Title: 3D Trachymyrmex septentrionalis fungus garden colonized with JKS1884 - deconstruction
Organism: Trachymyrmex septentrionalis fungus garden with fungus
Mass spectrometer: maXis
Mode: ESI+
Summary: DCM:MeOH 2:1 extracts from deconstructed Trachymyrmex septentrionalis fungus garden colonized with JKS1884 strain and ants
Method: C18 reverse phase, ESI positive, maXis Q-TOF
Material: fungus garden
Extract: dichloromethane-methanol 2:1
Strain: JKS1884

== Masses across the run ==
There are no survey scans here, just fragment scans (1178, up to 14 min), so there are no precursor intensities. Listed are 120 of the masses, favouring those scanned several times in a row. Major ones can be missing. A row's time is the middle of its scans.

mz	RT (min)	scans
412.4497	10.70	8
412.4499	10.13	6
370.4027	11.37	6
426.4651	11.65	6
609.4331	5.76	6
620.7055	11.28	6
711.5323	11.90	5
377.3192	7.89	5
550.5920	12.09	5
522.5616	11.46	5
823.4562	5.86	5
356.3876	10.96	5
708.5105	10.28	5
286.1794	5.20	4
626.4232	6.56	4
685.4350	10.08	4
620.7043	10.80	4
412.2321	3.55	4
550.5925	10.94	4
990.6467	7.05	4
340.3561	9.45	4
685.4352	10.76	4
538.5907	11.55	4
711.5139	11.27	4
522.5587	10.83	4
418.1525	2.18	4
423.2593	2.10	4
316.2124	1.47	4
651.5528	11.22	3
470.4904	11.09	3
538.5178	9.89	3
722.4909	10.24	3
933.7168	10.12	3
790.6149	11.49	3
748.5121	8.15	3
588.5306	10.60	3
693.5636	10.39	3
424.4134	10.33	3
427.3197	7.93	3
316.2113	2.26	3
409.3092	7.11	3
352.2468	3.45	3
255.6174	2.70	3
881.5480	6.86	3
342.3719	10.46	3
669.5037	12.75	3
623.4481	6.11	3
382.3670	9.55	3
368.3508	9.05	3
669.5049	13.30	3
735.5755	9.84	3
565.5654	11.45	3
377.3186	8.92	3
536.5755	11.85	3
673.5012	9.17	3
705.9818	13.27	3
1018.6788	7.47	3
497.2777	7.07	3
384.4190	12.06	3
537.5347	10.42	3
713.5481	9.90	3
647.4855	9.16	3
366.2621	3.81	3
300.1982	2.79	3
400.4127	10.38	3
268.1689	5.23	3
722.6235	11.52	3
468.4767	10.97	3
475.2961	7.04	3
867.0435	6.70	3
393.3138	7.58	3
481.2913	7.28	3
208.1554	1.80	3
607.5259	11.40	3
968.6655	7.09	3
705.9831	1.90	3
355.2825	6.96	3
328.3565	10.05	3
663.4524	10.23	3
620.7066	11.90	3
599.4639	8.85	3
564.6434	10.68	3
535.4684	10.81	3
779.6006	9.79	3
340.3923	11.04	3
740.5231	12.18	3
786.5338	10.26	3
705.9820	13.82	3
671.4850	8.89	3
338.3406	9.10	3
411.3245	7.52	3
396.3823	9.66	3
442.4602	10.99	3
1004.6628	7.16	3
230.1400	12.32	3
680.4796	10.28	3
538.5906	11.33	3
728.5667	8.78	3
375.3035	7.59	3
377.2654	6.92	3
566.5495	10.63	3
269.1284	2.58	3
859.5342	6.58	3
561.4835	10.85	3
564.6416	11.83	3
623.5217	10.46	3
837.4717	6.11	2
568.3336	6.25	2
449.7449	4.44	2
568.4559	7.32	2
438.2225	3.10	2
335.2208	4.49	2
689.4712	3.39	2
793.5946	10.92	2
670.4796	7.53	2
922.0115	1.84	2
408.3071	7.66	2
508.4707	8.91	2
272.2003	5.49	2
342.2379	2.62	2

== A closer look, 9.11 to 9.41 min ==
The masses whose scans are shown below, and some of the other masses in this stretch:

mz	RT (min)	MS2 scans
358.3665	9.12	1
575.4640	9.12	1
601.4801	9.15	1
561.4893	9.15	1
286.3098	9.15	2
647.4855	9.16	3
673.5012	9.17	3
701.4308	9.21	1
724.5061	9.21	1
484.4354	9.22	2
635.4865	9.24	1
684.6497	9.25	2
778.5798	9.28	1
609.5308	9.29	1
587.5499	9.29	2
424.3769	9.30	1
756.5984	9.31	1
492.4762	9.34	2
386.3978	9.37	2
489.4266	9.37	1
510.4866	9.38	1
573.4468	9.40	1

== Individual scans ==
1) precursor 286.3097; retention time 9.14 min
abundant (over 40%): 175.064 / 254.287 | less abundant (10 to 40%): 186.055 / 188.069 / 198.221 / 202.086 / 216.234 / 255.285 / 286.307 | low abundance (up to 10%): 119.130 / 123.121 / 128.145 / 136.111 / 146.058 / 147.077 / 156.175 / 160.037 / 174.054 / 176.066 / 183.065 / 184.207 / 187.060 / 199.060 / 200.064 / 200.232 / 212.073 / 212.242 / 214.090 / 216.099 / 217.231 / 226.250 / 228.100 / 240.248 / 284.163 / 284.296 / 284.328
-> Tentative composition C18H40NO+. Some main peaks are unassigned, so the spectrum may be mixed.

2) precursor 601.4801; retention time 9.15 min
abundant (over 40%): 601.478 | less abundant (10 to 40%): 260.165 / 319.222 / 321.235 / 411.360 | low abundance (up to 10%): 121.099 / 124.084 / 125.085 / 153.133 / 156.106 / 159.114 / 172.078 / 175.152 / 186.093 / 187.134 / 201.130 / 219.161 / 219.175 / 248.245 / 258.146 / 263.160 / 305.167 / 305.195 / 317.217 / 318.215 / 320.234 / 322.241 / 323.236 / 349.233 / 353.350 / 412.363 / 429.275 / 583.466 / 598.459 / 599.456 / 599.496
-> Tentative composition C36H66NaO5+. A better scan would help confirm this.

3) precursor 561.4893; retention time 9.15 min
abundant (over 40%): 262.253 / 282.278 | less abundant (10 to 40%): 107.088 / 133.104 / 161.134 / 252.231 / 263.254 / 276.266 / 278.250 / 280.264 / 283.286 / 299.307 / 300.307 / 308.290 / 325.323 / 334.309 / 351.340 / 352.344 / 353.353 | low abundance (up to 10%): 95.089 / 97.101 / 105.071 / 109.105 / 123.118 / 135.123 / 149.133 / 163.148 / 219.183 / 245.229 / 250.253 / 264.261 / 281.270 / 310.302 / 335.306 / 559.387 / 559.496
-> By mass alone: 163.148 C12H19+, 149.133 C11H17+, 97.101 C7H13+.

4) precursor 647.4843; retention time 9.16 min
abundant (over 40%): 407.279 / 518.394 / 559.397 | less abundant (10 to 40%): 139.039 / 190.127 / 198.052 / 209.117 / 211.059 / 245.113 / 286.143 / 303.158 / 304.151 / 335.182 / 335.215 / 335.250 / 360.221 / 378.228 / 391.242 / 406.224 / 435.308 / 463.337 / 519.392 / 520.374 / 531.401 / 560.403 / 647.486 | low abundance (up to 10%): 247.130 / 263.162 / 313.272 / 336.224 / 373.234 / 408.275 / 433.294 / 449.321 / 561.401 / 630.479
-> Tentative composition C37H68NaO7+.
Peaks:
  139.039 = C7H7O3+
  198.052 = C9H10O5+•
  209.117 = C12H17O3+
  211.059 = C8H12NaO5+
  247.130 = C13H20NaO3+
  263.162 = C14H24NaO3+
  286.143 = C14H22O6+•
  335.182 = C17H28NaO5+
  373.234 = C21H34NaO4+
  433.294 = C24H42NaO5+
  435.308 = C24H44NaO5+
  463.337 = C26H48NaO5+
  531.401 = C31H56NaO5+
  559.397 = C32H56NaO6+ (C5H12O lost)
  560.403 = C32H57NaO6+•
  647.486 = precursor

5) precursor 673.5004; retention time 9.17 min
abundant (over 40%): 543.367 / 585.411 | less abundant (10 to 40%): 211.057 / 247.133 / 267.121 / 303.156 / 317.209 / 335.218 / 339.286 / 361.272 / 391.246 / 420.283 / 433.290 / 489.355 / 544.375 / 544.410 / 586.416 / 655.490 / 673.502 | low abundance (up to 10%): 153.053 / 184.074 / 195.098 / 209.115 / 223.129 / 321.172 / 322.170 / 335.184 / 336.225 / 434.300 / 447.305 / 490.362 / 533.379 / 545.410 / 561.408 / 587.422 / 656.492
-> Losses from the precursor: H2O to 655.490. Tentative formulas, best first: C39H70NaO7+ 0.41.

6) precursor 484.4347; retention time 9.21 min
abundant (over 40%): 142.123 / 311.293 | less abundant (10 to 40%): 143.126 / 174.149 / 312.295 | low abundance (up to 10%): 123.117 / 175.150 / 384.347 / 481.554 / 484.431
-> Tentative composition C29H58NO4+. (p = 0.82). Class: Fatty Acyls.
Peaks:
  123.117 = C9H15+
  142.123 = C8H16NO+
  174.149 = C9H20NO2+
  311.293 = C20H39O2+
  484.431 = precursor

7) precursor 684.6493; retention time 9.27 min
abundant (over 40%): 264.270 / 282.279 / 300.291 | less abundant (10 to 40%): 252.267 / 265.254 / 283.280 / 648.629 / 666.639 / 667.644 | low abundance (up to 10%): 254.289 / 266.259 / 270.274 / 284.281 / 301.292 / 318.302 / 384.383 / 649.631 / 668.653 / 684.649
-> A weak lead: Cer 42:0;O4, C42H85NO5, [M+H]+. (p = 0.53).
Peaks:
  264.270 = C18H34N+
  265.254 = C18H33O+
  282.279 = C18H36NO+
  300.291 = C18H38NO2+
  384.383 = C24H50NO2+
  648.629 = C42H82NO3+ (2 H2O lost)
  666.639 = C42H84NO4+ (H2O lost)
  684.649 = precursor

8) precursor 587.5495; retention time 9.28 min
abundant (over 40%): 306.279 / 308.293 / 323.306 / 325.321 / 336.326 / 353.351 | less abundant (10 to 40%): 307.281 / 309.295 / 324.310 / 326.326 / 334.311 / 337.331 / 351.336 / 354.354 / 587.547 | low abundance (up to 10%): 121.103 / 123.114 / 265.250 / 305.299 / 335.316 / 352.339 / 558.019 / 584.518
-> Likely formula C38H70N2O2 ([M+H]+, ion C38H71N2O2+). (p = 0.77). Class: Fatty Acyls.
Peaks:
  306.279 = C20H36NO+
  308.293 = C20H38NO+
  323.306 = C20H39N2O+
  325.321 = C20H41N2O+
  334.311 = C22H40NO+
  336.326 = C22H42NO+
  351.336 = C22H43N2O+
  353.351 = C22H45N2O+
  587.547 = precursor

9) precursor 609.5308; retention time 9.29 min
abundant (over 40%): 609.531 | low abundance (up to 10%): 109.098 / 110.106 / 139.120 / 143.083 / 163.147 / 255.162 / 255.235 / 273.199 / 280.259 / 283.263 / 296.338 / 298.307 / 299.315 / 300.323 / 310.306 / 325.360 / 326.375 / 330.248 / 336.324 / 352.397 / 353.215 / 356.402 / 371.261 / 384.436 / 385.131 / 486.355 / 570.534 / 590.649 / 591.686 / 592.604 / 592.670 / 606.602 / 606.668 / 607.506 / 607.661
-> Elutes with scan 8, and the two masses fit one molecule, C38H70N2O2, as [M+H]+ there and [M+Na]+ here. So this ion is probably C38H70N2NaO2+.

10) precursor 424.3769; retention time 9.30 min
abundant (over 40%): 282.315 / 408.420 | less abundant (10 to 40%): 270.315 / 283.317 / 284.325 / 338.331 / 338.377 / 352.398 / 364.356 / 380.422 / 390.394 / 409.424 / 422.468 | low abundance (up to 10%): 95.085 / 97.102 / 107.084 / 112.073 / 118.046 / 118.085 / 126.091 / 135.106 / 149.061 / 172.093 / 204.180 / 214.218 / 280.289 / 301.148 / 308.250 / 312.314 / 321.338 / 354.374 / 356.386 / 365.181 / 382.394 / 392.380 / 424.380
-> Tentative composition C26H50NO3+. Some main peaks are unassigned, so the spectrum may be mixed.

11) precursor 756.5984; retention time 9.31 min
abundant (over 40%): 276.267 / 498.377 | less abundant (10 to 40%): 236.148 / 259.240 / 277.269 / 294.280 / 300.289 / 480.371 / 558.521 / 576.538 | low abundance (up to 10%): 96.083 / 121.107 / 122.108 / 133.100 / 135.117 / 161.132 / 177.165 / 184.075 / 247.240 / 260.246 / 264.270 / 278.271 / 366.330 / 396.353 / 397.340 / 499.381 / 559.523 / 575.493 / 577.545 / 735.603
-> Likely the lipid HexCer 37:2;O3 (C43H81NO9, [M+H]+). (p = 0.88).
Peaks:
  135.117 = C10H15+
  161.132 = C12H17+
  184.075 = C12H10NO+
  236.148 = C10H22NO5+
  276.267 = C19H34N+
  294.280 = C19H36NO+
  300.289 = C18H38NO2+
  480.371 = C28H50NO5+
  498.377 = C28H52NO6+
  559.523 = C41H67+
  576.538 = C37H70NO3+

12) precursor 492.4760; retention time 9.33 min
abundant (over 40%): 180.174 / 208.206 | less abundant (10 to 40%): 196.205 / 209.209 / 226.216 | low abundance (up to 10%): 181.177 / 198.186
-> Likely the lipid Cer 32:1;O2 (C32H63NO3, [M+H-H2O]+). (p = 0.72).
Peaks:
  180.174 = C12H22N+
  196.205 = C13H26N+
  198.186 = C12H24NO+
  208.206 = C14H26N+
  226.216 = C14H28NO+

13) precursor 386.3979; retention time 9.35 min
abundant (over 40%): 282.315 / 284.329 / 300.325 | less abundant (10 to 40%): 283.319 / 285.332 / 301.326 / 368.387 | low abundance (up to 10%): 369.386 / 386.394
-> Tentative composition C24H52NO2+. This ion alone may not settle the call. (p = 0.68).
Peaks:
  282.315 = C19H40N+
  300.325 = C19H42NO+ (C5H10O lost)
  368.387 = C24H50NO+ (H2O lost)

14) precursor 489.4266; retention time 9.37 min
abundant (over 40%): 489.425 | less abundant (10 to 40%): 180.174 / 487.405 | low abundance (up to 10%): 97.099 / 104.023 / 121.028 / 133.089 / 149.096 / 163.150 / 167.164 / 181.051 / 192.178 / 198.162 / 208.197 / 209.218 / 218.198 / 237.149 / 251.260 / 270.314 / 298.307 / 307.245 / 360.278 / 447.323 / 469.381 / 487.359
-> Tentative composition C30H58NaO3+. This ion alone may not settle the call.

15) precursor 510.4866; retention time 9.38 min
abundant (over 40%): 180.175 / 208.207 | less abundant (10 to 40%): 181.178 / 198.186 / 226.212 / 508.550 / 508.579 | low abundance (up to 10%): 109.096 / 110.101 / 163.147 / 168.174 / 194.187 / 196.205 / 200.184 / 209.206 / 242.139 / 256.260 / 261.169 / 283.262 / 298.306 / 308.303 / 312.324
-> Appears at about the same time as scan 12, and the two masses fit one molecule, C32H63NO3, as [M+H-H2O]+ there and [M+H]+ here. So this ion is probably C32H64NO3+.

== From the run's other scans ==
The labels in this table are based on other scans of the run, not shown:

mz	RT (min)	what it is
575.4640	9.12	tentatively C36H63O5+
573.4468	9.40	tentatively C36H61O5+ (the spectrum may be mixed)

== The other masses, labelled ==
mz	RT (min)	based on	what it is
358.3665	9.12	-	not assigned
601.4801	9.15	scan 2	tentatively C36H66NaO5+
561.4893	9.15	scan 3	not assigned
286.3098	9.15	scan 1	tentatively C18H40NO+ (the spectrum may be mixed)
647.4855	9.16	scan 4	tentatively C37H68NaO7+
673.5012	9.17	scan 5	not assigned
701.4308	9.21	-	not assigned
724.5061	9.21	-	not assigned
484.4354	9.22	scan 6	tentatively C29H58NO4+
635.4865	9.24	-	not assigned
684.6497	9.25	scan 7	tentatively Cer 42:0;O4, C42H85NO5 [M+H]+
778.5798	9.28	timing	probably [M+Na]+ of the molecule that gives 756.5984 (likely HexCer 37:2;O3)
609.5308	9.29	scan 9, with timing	probably [M+Na]+ of the molecule that gives 587.5499 (C38H70N2O2)
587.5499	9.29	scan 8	probably C38H70N2O2 [M+H]+
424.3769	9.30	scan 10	tentatively C26H50NO3+ (the spectrum may be mixed)
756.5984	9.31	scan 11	likely HexCer 37:2;O3, C43H81NO9 [M+H]+
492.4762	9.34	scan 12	likely Cer 32:1;O2, C32H63NO3 [M+H-H2O]+
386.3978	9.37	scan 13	tentatively C24H52NO2+
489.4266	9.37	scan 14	tentatively C30H58NaO3+
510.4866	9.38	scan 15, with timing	probably [M+H]+ of the molecule that gives 492.4762 (likely Cer 32:1;O2)

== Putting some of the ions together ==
- At 9.29 min, 2 masses probably come from one molecule, C38H70N2O2: 587.5499 [M+H]+ and 609.5308 [M+Na]+.
- At 9.31 min, 2 masses probably come from one molecule, likely HexCer 37:2;O3 (C43H81NO9): 756.5984 [M+H]+ and 778.5798 [M+Na]+.
- At 9.34 min, 2 masses probably come from one molecule, likely Cer 32:1;O2 (C32H63NO3): 492.4762 [M+H-H2O]+ and 510.4866 [M+H]+.